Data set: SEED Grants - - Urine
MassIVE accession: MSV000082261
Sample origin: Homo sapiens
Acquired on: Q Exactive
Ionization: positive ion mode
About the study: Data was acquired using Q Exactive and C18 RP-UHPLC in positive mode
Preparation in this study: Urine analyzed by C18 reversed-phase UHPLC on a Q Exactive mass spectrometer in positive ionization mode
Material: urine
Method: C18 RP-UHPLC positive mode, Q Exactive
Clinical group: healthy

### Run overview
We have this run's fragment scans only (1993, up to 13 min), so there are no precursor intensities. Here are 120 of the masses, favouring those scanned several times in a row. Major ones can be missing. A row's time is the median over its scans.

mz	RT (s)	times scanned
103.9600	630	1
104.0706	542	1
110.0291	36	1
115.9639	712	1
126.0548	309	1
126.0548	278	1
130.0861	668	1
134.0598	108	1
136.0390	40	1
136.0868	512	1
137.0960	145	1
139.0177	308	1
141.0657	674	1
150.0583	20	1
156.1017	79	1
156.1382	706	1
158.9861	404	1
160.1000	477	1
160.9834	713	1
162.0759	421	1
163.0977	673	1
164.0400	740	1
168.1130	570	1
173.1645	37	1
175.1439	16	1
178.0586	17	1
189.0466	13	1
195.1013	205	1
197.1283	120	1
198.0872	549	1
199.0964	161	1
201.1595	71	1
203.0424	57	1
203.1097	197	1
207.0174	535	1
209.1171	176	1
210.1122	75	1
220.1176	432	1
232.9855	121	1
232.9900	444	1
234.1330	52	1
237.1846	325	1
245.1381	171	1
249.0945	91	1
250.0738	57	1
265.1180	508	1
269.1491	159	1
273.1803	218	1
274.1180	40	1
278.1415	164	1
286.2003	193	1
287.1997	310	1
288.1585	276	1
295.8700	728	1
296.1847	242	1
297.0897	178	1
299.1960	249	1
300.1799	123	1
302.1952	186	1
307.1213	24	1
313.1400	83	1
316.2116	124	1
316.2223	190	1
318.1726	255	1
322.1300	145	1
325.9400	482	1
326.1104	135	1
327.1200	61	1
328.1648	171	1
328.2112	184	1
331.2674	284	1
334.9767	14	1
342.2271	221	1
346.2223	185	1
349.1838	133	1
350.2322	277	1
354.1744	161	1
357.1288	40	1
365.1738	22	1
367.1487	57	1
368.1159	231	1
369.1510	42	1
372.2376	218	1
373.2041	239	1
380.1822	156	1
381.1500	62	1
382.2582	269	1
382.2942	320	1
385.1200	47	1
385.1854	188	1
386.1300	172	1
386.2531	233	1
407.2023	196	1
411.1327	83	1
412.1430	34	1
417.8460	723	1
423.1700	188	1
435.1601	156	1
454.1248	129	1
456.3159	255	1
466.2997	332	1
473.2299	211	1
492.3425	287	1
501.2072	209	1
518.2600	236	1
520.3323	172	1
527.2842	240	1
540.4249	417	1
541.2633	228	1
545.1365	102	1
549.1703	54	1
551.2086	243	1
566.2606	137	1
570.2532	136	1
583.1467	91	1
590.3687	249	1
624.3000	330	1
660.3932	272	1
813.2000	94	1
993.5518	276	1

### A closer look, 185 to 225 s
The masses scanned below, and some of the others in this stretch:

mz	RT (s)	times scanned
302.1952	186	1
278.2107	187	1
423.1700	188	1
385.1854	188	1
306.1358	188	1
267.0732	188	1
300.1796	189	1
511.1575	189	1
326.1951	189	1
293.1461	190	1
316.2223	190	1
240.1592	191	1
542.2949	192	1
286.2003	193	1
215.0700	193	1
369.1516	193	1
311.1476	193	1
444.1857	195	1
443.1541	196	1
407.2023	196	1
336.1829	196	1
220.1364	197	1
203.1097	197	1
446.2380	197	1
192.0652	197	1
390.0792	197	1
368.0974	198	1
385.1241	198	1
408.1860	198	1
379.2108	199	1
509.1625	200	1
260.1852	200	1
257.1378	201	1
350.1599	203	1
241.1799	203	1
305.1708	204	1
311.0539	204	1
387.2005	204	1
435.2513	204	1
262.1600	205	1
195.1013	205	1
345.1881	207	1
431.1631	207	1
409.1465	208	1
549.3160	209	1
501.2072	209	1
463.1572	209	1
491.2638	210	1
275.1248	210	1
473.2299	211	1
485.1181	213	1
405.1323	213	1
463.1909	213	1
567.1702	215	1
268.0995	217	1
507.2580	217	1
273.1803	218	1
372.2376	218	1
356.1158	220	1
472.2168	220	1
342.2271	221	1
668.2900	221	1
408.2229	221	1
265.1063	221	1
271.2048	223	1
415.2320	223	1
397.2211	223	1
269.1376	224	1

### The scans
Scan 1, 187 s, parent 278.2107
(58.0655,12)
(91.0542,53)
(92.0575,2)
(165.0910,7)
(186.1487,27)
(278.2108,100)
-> Ion C17H28NO2+, likely [M]+ of C17H28NO2; structure open. Confidence 0.90. Class: Benzene and substituted derivatives.
Ranked candidates for C17H28NO2 [M]+: C[N+](C)(CCCCCCCC(=O)O)Cc1ccccc1 (in silico) (0.24) | none of these (0.76)
Annotated peaks: 58.0655 C3H8N+ | 91.0542 C7H7+ | 165.0910 C10H13O2+ | 186.1487 C10H20NO2+ loss of C7H8 | 278.2108 C17H28NO2+ (precursor)

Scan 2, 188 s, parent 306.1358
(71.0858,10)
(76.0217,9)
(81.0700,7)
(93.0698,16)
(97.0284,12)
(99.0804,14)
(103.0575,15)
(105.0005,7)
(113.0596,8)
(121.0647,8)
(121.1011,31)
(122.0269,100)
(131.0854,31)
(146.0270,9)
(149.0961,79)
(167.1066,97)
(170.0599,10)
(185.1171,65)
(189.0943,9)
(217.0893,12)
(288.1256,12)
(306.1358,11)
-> Ion C13H24NO5S+, likely [M+H]+ of C13H23NO5S; structure open. Confidence 0.89. Class: Carboxylic acids and derivatives.
Annotated peaks: 71.0858 C5H11+ | 76.0217 C2H6NS+ | 81.0700 C6H9+ | 93.0698 C7H9+ | 97.0284 C5H5O2+ | 99.0804 C6H11O+ | 103.0575 C5H11S+ | 105.0005 C3H5O2S+ | 113.0596 C6H9O2+ | 121.0647 C8H9O+ | 121.1011 C9H13+ | 122.0269 C3H8NO2S+ | 131.0854 C10H11+ | 146.0270 C5H8NO2S+ | 149.0961 C10H13O+ | 167.1066 C10H15O2+ | 170.0599 C11H8NO+ | 185.1171 C10H17O3+ | 189.0943 C9H17O2S+ | 217.0893 C10H17O3S+ loss of C3H7NO2 | 288.1256 C13H22NO4S+ loss of H2O | 306.1358 C13H24NO5S+ (precursor)

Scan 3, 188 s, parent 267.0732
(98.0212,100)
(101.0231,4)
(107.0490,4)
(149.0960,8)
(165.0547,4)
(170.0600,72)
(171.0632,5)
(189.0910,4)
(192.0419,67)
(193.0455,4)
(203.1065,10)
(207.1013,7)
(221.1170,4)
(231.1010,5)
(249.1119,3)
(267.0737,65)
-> Ion C13H12N2NaO3+, likely [M+Na]+ of C13H12N2O3; structure open. Confidence 0.96.
Ranked candidates for C13H12N2O3 [M+Na]+: Indolyl-3-acryloylglycine, O=C(O)CNC(=O)C=Cc1c[nH]c2ccccc12 (0.18) | 2-[3-(1H-indol-2-yl)prop-2-enoylamino]acetic acid, O=C(O)CNC(=O)C=Cc1cc2ccccc2[nH]1 (0.18) | none of these (0.64)
Annotated peaks: 98.0212 C2H5NNaO2+ | 101.0231 C4H5O3+ | 165.0547 C9H9O3+ | 170.0600 C11H8NO+ loss of C2H4NNaO2 | 192.0419 C11H7NNaO+ loss of C2H5NO2 | 267.0737 C13H12N2NaO3+ (precursor)

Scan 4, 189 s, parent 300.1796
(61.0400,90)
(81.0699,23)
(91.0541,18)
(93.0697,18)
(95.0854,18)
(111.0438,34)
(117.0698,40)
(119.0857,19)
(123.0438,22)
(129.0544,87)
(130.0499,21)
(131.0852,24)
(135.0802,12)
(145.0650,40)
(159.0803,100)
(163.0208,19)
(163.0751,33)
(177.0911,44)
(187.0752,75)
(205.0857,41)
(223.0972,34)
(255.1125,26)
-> Tentative composition C15H26NO5+. Confidence 0.59.
Annotated peaks: 81.0699 C6H9+ | 91.0541 C7H7+ | 93.0697 C7H9+ | 95.0854 C7H11+ | 111.0438 C6H7O2+ | 117.0698 C9H9+ | 119.0857 C9H11+ | 123.0438 C7H7O2+ | 129.0544 C6H9O3+ | 130.0499 C5H8NO3+ | 131.0852 C10H11+ | 135.0802 C9H11O+ | 145.0650 C10H9O+ | 159.0803 C11H11O+ | 163.0751 C10H11O2+ | 187.0752 C12H11O2+ | 205.0857 C12H13O3+ | 223.0972 C12H15O4+

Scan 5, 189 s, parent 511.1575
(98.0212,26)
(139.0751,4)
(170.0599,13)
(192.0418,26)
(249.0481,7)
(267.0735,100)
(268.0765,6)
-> Appears at about the same time as scan 3, and the two masses fit one molecule, C13H12N2O3, as [M+Na]+ there and [2M+Na]+ here. That would make the ion C26H24N4NaO6+.
Annotated peaks: 98.0212 C2H5NNaO2+ | 139.0751 C8H11O2+ | 170.0599 C11H8NO+ | 192.0418 C11H7NNaO+ | 249.0481 C9H10N2NaO5+ | 267.0735 C13H12N2NaO3+

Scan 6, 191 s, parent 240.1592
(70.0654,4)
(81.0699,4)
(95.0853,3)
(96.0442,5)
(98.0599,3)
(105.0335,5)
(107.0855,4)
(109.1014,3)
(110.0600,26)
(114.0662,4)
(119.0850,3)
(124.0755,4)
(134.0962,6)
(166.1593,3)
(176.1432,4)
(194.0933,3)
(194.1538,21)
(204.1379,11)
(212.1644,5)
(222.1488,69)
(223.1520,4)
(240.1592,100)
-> Ion C13H22NO3+, likely [M+H]+ of C13H21NO3; structure open. Confidence 0.86.
Annotated peaks: 70.0654 C4H8N+ | 81.0699 C6H9+ | 95.0853 C7H11+ | 96.0442 C5H6NO+ | 98.0599 C5H8NO+ | 105.0335 C7H5O+ | 107.0855 C8H11+ | 109.1014 C8H13+ | 110.0600 C6H8NO+ | 124.0755 C7H10NO+ | 134.0962 C9H12N+ | 166.1593 C11H20N+ loss of C2H2O3 | 176.1432 C12H18N+ loss of CH2O2 + H2O | 194.1538 C12H20NO+ loss of CH2O2 | 204.1379 C13H18NO+ loss of 2 H2O | 212.1644 C12H22NO2+ loss of CO | 222.1488 C13H20NO2+ loss of H2O | 240.1592 C13H22NO3+ (precursor)

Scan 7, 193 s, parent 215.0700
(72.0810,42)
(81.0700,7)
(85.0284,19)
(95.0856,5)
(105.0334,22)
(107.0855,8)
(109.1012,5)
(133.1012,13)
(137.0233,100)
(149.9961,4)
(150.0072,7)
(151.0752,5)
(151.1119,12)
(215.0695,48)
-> Ion formula C13H11O3+; adduct and structure open. Another ion of the same compound would help confirm this. Confidence 0.93.
Annotated peaks: 85.0284 C4H5O2+ | 105.0334 C7H5O+ | 137.0233 C7H5O3+ loss of C6H6 | 215.0695 C13H11O3+ (precursor)

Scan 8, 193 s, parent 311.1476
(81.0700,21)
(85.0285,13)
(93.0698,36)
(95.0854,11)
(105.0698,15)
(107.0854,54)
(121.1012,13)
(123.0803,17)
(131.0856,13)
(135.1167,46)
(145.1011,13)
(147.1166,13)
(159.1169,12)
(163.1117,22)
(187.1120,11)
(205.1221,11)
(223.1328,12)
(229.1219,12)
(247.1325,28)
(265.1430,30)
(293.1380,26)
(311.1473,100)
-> Ion formula C16H23O6+; adduct and structure open. Confidence 1.00.
Ranked candidates for C16H22O6 [M+H]+: CC1=C(C(=O)O)OC2OC3(C)CCC4C(C)CCC1C24OO3 (0.18) | CC1CCC2C(C3CO3)C(=O)OC3OC4(C)CCC1C32OO4 (0.09) | none of these (0.73)
Annotated peaks: 81.0700 C6H9+ | 85.0285 C4H5O2+ | 93.0698 C7H9+ | 95.0854 C7H11+ | 105.0698 C8H9+ | 107.0854 C8H11+ | 121.1012 C9H13+ | 123.0803 C8H11O+ | 131.0856 C10H11+ | 135.1167 C10H15+ | 145.1011 C11H13+ | 147.1166 C11H15+ | 159.1169 C12H15+ | 163.1117 C11H15O+ | 187.1120 C13H15O+ | 205.1221 C13H17O2+ | 223.1328 C13H19O3+ loss of C3H4O3 | 229.1219 C15H17O2+ | 247.1325 C15H19O3+ loss of CH2O2 + H2O | 265.1430 C15H21O4+ loss of CH2O2 | 293.1380 C16H21O5+ loss of H2O | 311.1473 C16H23O6+ (precursor)

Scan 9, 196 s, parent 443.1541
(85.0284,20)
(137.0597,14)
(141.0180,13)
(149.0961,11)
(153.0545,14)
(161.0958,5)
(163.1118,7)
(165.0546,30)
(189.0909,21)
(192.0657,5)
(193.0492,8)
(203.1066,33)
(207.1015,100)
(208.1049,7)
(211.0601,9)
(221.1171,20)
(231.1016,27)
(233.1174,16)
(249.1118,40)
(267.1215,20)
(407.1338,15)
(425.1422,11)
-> Ion formula C20H27O11+; adduct and structure open. Confidence 0.99.
Annotated peaks: 85.0284 C4H5O2+ | 137.0597 C8H9O2+ | 141.0180 C6H5O4+ | 149.0961 C10H13O+ | 153.0545 C8H9O3+ | 161.0958 C11H13O+ | 163.1118 C11H15O+ | 165.0546 C9H9O3+ | 189.0909 C12H13O2+ | 193.0492 C10H9O4+ | 203.1066 C13H15O2+ | 207.1015 C12H15O3+ | 211.0601 C10H11O5+ | 221.1171 C13H17O3+ | 231.1016 C14H15O3+ | 233.1174 C14H17O3+ | 249.1118 C14H17O4+ | 267.1215 C14H19O5+ | 407.1338 C20H23O9+ loss of 2 H2O | 425.1422 C20H25O10+ loss of H2O

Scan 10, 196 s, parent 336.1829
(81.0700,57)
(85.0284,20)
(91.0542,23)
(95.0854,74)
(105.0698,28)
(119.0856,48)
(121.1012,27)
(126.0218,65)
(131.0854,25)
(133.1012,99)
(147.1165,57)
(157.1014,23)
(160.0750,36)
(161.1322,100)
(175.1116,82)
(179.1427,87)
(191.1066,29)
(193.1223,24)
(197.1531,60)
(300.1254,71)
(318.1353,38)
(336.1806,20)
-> Formula candidates: C15H30NO5S+, score 0.80; C18H27ClN3O+, score 0.16. Top candidate: [M+H]+ of C15H29NO5S. Assuming C15H30NO5S+: fragments: 197.1531 C12H21O2+, 193.1223 C12H17O2+, 191.1066 C12H15O2+, 179.1427 C12H19O+, 175.1116 C12H15O+, 161.1322 C12H17+, 160.0750 C10H10NO+, 157.1014 C12H13+, 147.1165 C11H15+, 133.1012 C10H13+, 131.0854 C10H11+, 126.0218 C2H8NO3S+, 121.1012 C9H13+, 119.0856 C9H11+, 105.0698 C8H9+, 95.0854 C7H11+, 91.0542 C7H7+, 85.0284 C4H5O2+, 81.0700 C6H9+.

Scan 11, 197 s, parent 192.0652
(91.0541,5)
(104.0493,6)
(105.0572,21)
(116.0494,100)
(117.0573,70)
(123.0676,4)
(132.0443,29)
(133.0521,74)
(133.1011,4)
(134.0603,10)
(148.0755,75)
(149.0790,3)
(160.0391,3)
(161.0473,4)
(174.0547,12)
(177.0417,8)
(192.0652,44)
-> Ion formula C10H10NO3+; adduct and structure open. Confidence 1.00. Class: Indoles and derivatives.
Annotated peaks: 91.0541 C7H7+ | 104.0493 C7H6N+ loss of C3H4O3 | 105.0572 C7H7N+• | 116.0494 C8H6N+ loss of C2H4O3 | 117.0573 C8H7N+• | 132.0443 C8H6NO+ loss of C2H4O2 | 133.0521 C8H7NO+• | 134.0603 C8H8NO+ loss of C2H2O2 | 148.0755 C9H10NO+ loss of CO2 | 174.0547 C10H8NO2+ loss of H2O | 192.0652 C10H10NO3+ (precursor)

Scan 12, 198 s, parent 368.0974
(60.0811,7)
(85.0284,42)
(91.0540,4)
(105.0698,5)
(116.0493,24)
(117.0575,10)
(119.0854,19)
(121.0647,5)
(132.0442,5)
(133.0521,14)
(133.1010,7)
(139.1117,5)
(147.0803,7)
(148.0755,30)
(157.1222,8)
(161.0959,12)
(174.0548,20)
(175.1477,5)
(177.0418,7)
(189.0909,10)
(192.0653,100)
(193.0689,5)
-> Ion formula C16H18NO9+; adduct and structure open. Confidence 1.00. Class: Organooxygen compounds.
Annotated peaks: 60.0811 C3H10N+ | 85.0284 C4H5O2+ | 91.0540 C7H7+ | 105.0698 C8H9+ | 116.0493 C8H6N+ | 117.0575 C8H7N+• | 119.0854 C9H11+ | 121.0647 C8H9O+ | 132.0442 C8H6NO+ | 133.0521 C8H7NO+• | 133.1010 C10H13+ | 147.0803 C10H11O+ | 148.0755 C9H10NO+ | 161.0959 C11H13O+ | 174.0548 C10H8NO2+ | 189.0909 C12H13O2+ | 192.0653 C10H10NO3+

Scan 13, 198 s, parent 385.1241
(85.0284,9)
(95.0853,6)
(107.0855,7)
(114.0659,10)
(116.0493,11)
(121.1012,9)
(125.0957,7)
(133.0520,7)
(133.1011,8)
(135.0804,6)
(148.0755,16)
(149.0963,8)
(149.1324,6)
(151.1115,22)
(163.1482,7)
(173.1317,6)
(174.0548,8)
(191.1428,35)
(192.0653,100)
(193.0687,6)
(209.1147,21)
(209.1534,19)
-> Ion C16H21N2O9+, likely [M+NH4]+ of C16H17NO9; structure open. Confidence 0.94. Class: Organooxygen compounds.
Ranked candidates for C16H17NO9 [M+NH4]+: COn1cc(C(=O)OC2OC(C(=O)O)C(O)C(O)C2O)c2ccccc21 (in silico) (0.12) | none of these (0.88)
Annotated peaks: 85.0284 C4H5O2+ | 95.0853 C7H11+ | 107.0855 C8H11+ | 116.0493 C8H6N+ | 121.1012 C9H13+ | 125.0957 C8H13O+ | 133.1011 C10H13+ | 135.0804 C9H11O+ | 148.0755 C9H10NO+ | 149.0963 C10H13O+ | 149.1324 C11H17+ | 151.1115 C10H15O+ | 163.1482 C12H19+ | 173.1317 C13H17+ | 174.0548 C10H8NO2+ | 191.1428 C13H19O+ | 192.0653 C10H10NO3+ | 209.1534 C13H21O2+

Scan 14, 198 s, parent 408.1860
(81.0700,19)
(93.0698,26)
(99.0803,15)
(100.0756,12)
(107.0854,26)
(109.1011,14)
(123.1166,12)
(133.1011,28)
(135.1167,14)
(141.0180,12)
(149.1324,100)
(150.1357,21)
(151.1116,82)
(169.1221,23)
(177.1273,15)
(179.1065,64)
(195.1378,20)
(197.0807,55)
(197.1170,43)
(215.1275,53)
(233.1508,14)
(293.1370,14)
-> Ion formula C17H30NO10+; adduct and structure open. Confidence 0.99.
Annotated peaks: 81.0700 C6H9+ | 93.0698 C7H9+ | 99.0803 C6H11O+ | 107.0854 C8H11+ | 109.1011 C8H13+ | 123.1166 C9H15+ | 133.1011 C10H13+ | 135.1167 C10H15+ | 141.0180 C6H5O4+ | 149.1324 C11H17+ | 151.1116 C10H15O+ | 169.1221 C10H17O2+ | 177.1273 C12H17O+ | 179.1065 C11H15O2+ | 195.1378 C12H19O2+ | 197.0807 C10H13O4+ | 197.1170 C11H17O3+ | 215.1275 C11H19O4+ | 293.1370 C16H21O5+

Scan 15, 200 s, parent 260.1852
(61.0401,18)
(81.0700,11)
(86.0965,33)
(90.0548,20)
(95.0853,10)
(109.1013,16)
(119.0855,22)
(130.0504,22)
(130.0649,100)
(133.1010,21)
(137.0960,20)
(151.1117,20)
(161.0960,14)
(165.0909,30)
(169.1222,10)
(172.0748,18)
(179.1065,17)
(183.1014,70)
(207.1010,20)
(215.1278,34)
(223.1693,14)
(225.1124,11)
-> Tentative composition C13H26NO4+. Confidence 0.76.
Annotated peaks: 81.0700 C6H9+ | 86.0965 C5H12N+ | 90.0548 C3H8NO2+ | 95.0853 C7H11+ | 109.1013 C8H13+ | 119.0855 C9H11+ | 130.0504 C5H8NO3+ | 130.0649 C9H8N+ | 133.1010 C10H13+ | 137.0960 C9H13O+ | 151.1117 C10H15O+ | 161.0960 C11H13O+ | 165.0909 C10H13O2+ | 169.1222 C10H17O2+ loss of C3H9NO2 | 179.1065 C11H15O2+ | 183.1014 C10H15O3+ | 215.1278 C11H19O4+ loss of C2H7N

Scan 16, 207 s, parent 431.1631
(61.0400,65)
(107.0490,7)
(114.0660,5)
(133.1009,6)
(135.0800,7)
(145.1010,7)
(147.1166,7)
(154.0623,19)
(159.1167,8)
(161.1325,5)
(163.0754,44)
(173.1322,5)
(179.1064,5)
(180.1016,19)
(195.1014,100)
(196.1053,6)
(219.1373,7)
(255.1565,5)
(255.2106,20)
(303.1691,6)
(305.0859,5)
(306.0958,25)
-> Formula candidates: C22H27N2O5S+, score 0.78; C16H28N2NaO10+, score 0.09. Top candidate: [M+H]+ of C22H26N2O5S. Assuming C22H27N2O5S+: peaks explained: 306.0958 C19H16NOS+, 303.1691 C17H23N2O3+, 255.2106 C19H27+, 219.1373 C14H19O2+, 195.1014 C11H15O3+, 180.1016 C10H14NO2+, 179.1064 C11H15O2+, 173.1322 C13H17+, 163.0754 C10H11O2+, 161.1325 C12H17+, 159.1167 C12H15+, 147.1166 C11H15+, 145.1010 C11H13+, 135.0800 C9H11O+, 133.1009 C10H13+, 107.0490 C7H7O+.

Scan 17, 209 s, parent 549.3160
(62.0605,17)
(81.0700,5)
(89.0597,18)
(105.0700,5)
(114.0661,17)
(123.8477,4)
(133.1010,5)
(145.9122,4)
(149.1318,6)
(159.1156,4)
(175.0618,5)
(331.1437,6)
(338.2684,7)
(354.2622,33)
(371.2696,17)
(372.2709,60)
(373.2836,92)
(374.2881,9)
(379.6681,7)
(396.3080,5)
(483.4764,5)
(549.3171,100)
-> Ion C29H45N2O8+, likely [M+H]+ of C29H44N2O8; structure open. Confidence 0.82.
Annotated peaks: 62.0605 C2H8NO+ | 81.0700 C6H9+ | 105.0700 C8H9+ | 133.1010 C10H13+ | 149.1318 C11H17+ | 338.2684 C20H36NO3+ | 354.2622 C20H36NO4+ | 371.2696 C23H35N2O2+ | 373.2836 C23H37N2O2+ | 549.3171 C29H45N2O8+ (precursor)

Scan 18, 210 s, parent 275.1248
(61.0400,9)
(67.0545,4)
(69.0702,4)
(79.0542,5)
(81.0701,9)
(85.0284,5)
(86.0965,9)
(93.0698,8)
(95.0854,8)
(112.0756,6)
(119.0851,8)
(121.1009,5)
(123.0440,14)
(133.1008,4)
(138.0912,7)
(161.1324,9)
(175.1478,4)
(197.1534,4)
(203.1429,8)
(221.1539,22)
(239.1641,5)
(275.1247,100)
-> Small ions: 161.1324 C12H17+, 138.0912 C8H12NO+, 133.1008 C10H13+, 123.0440 C7H7O2+, 121.1009 C9H13+, 119.0851 C9H11+, 112.0756 C6H10NO+, 95.0854 C7H11+, 93.0698 C7H9+, 86.0965 C5H12N+, 85.0284 C4H5O2+, 81.0701 C6H9+, 79.0542 C6H7+, 69.0702 C5H9+, 67.0545 C5H7+. Possible markers: 86.0965 (leucine or isoleucine immonium).

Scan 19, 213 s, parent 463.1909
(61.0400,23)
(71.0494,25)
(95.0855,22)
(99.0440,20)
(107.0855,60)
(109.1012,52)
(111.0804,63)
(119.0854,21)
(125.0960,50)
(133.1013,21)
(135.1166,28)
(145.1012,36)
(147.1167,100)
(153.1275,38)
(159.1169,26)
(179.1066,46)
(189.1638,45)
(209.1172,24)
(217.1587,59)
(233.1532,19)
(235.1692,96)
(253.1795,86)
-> Formula candidates: C19H31N2O11+, score 0.67; C31H27O4+, score 0.18. Top candidate: [M+H]+ of C19H30N2O11. Assuming C19H31N2O11+: fragment formulas: 253.1795 C15H25O3+, 235.1692 C15H23O2+, 233.1532 C15H21O2+, 217.1587 C15H21O+, 209.1172 C12H17O3+, 189.1638 C14H21+, 179.1066 C11H15O2+, 159.1169 C12H15+, 153.1275 C10H17O+, 147.1167 C11H15+, 145.1012 C11H13+, 135.1166 C10H15+, 133.1013 C10H13+, 125.0960 C8H13O+, 119.0854 C9H11+, 111.0804 C7H11O+, 109.1012 C8H13+, 107.0855 C8H11+, 99.0440 C5H7O2+, 95.0855 C7H11+, 71.0494 C4H7O+.

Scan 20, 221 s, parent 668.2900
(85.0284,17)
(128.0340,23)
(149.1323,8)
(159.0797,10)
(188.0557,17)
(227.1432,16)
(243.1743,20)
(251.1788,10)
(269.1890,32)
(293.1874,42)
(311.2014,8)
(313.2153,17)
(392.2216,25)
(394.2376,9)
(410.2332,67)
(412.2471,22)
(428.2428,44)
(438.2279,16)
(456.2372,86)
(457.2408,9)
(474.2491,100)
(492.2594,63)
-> Ion C32H46NO14+, likely [M+H]+ of C32H45NO14; structure open. Confidence 0.85. Class: Steroids and steroid derivatives.
Annotated peaks: 85.0284 C4H5O2+ | 128.0340 C5H6NO3+ | 149.1323 C11H17+ | 159.0797 C11H11O+ | 188.0557 C7H10NO5+ | 227.1432 C16H19O+ | 243.1743 C17H23O+ | 251.1788 C19H23+ | 269.1890 C19H25O+ | 311.2014 C21H27O2+ | 313.2153 C21H29O2+ | 392.2216 C25H30NO3+ | 394.2376 C25H32NO3+ | 410.2332 C25H32NO4+ | 412.2471 C25H34NO4+ | 428.2428 C25H34NO5+ | 438.2279 C26H32NO5+ | 456.2372 C26H34NO6+ | 474.2491 C26H36NO7+ | 492.2594 C26H38NO8+

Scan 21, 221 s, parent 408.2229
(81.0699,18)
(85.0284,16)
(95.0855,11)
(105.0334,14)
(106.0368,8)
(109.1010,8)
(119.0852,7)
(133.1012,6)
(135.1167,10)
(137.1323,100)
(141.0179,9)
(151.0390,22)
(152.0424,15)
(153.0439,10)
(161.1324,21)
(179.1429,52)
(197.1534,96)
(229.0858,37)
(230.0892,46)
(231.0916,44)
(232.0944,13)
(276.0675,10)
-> Ion C18H34NO9+, likely [M+NH4]+ of C18H30O9; structure open. Confidence 0.88.
Annotated peaks: 81.0699 C6H9+ | 85.0284 C4H5O2+ | 95.0855 C7H11+ | 105.0334 C7H5O+ | 109.1010 C8H13+ | 119.0852 C9H11+ | 133.1012 C10H13+ | 135.1167 C10H15+ | 137.1323 C10H17+ | 141.0179 C6H5O4+ | 151.0390 C8H7O3+ | 161.1324 C12H17+ | 179.1429 C12H19O+ | 197.1534 C12H21O2+

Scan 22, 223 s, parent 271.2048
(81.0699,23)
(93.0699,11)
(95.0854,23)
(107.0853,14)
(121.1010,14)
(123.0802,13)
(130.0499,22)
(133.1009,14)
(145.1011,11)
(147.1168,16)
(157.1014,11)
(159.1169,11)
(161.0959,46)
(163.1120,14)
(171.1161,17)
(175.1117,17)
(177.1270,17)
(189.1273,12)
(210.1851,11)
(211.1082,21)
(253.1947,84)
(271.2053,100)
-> Ion formula C19H27O+; adduct and structure open. Confidence 0.98. Class: Steroids and steroid derivatives.
Annotated peaks: 81.0699 C6H9+ | 93.0699 C7H9+ | 95.0854 C7H11+ | 107.0853 C8H11+ | 121.1010 C9H13+ | 123.0802 C8H11O+ | 133.1009 C10H13+ | 145.1011 C11H13+ | 147.1168 C11H15+ | 157.1014 C12H13+ | 159.1169 C12H15+ | 161.0959 C11H13O+ | 163.1120 C11H15O+ | 171.1161 C13H15+ | 175.1117 C12H15O+ loss of C7H12 | 177.1270 C12H17O+ loss of C7H10 | 189.1273 C13H17O+ loss of C6H10 | 253.1947 C19H25+ loss of H2O | 271.2053 C19H27O+ (precursor)

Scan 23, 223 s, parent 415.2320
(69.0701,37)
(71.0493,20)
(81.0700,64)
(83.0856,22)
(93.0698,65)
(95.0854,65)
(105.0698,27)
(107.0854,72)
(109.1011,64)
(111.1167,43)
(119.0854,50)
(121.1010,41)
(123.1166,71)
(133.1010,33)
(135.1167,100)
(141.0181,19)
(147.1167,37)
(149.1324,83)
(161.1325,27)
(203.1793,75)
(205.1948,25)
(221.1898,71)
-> Ion formula C21H35O8+; adduct and structure open. Confidence 0.99.
Annotated peaks: 69.0701 C5H9+ | 71.0493 C4H7O+ | 81.0700 C6H9+ | 83.0856 C6H11+ | 93.0698 C7H9+ | 95.0854 C7H11+ | 105.0698 C8H9+ | 107.0854 C8H11+ | 109.1011 C8H13+ | 111.1167 C8H15+ | 119.0854 C9H11+ | 121.1010 C9H13+ | 123.1166 C9H15+ | 133.1010 C10H13+ | 135.1167 C10H15+ | 141.0181 C6H5O4+ | 147.1167 C11H15+ | 149.1324 C11H17+ | 161.1325 C12H17+ | 203.1793 C15H23+ | 205.1948 C15H25+ | 221.1898 C15H25O+

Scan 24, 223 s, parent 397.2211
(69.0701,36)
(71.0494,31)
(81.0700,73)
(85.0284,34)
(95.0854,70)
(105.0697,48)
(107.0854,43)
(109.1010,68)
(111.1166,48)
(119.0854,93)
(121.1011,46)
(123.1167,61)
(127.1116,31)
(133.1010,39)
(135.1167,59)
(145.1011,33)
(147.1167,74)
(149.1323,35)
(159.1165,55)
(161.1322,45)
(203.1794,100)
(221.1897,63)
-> Ion formula C21H33O7+; adduct and structure open. Confidence 1.00.
Annotated peaks: 69.0701 C5H9+ | 71.0494 C4H7O+ | 81.0700 C6H9+ | 85.0284 C4H5O2+ | 95.0854 C7H11+ | 105.0697 C8H9+ | 107.0854 C8H11+ | 109.1010 C8H13+ | 111.1166 C8H15+ | 119.0854 C9H11+ | 121.1011 C9H13+ | 123.1167 C9H15+ | 127.1116 C8H15O+ | 133.1010 C10H13+ | 135.1167 C10H15+ | 145.1011 C11H13+ | 147.1167 C11H15+ | 149.1323 C11H17+ | 159.1165 C12H15+ | 161.1322 C12H17+ | 203.1794 C15H23+ | 221.1897 C15H25O+

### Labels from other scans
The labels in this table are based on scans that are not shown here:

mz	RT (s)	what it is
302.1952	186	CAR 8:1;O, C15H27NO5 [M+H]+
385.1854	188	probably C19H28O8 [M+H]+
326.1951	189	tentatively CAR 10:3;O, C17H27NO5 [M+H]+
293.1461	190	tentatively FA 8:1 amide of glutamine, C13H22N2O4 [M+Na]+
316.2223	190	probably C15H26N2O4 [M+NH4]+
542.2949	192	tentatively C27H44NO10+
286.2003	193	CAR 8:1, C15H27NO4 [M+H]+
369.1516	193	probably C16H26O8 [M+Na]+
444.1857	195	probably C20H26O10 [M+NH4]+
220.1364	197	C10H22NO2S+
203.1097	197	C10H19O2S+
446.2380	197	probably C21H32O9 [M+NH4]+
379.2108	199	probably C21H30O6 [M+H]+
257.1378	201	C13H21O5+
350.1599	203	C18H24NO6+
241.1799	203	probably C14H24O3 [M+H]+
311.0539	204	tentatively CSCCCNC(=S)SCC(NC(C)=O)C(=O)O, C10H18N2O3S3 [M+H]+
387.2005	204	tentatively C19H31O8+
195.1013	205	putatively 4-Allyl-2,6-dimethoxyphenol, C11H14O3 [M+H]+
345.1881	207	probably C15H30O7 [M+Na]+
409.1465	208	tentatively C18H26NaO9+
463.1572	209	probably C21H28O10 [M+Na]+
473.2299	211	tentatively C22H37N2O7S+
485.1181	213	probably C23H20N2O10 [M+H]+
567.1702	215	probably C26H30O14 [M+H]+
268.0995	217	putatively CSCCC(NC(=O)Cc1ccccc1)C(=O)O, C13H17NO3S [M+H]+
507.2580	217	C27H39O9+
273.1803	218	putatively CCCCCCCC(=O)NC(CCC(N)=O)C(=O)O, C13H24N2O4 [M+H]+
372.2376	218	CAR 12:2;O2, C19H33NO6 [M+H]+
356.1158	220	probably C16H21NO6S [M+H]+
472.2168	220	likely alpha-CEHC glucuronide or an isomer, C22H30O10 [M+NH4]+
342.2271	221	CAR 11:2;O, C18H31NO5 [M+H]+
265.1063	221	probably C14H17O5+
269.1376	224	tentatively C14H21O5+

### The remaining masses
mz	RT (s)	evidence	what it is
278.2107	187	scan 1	probably C17H28NO2 [M]+
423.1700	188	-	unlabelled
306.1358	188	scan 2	probably C13H23NO5S [M+H]+
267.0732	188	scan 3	probably C13H12N2O3 [M+Na]+
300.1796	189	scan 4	tentatively C15H26NO5+
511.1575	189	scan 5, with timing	probably [2M+Na]+ of the molecule that gives 267.0732 (C13H12N2O3)
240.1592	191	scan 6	probably C13H21NO3 [M+H]+
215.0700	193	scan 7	probably C13H11O3+
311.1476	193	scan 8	C16H23O6+
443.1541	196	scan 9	C20H27O11+
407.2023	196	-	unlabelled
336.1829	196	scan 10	unlabelled
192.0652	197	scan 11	C10H10NO3+
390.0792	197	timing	probably [M+Na]+ of the molecule that gives 385.1241 (C16H17NO9)
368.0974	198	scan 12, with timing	probably [M+H]+ of the molecule that gives 385.1241 (C16H17NO9)
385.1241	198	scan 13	probably C16H17NO9 [M+NH4]+
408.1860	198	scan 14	C17H30NO10+
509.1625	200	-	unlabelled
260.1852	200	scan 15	tentatively C13H26NO4+
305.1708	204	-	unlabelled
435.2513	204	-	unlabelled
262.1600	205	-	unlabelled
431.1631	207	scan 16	unlabelled
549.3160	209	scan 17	probably C29H44N2O8 [M+H]+
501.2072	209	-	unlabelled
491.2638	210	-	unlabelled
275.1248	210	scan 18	unlabelled
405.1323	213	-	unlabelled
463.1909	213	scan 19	unlabelled
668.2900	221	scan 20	probably C32H45NO14 [M+H]+
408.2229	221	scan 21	probably C18H30O9 [M+NH4]+
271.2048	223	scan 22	C19H27O+
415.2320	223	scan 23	C21H35O8+
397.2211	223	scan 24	C21H33O7+

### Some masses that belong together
- At 188 s, 2 masses probably come from one molecule, C13H12N2O3: 267.0732 [M+Na]+ and 511.1575 [2M+Na]+.
- At 198 s, 3 masses probably come from one molecule, C16H17NO9: 385.1241 [M+NH4]+, 368.0974 [M+H]+ and 390.0792 [M+Na]+.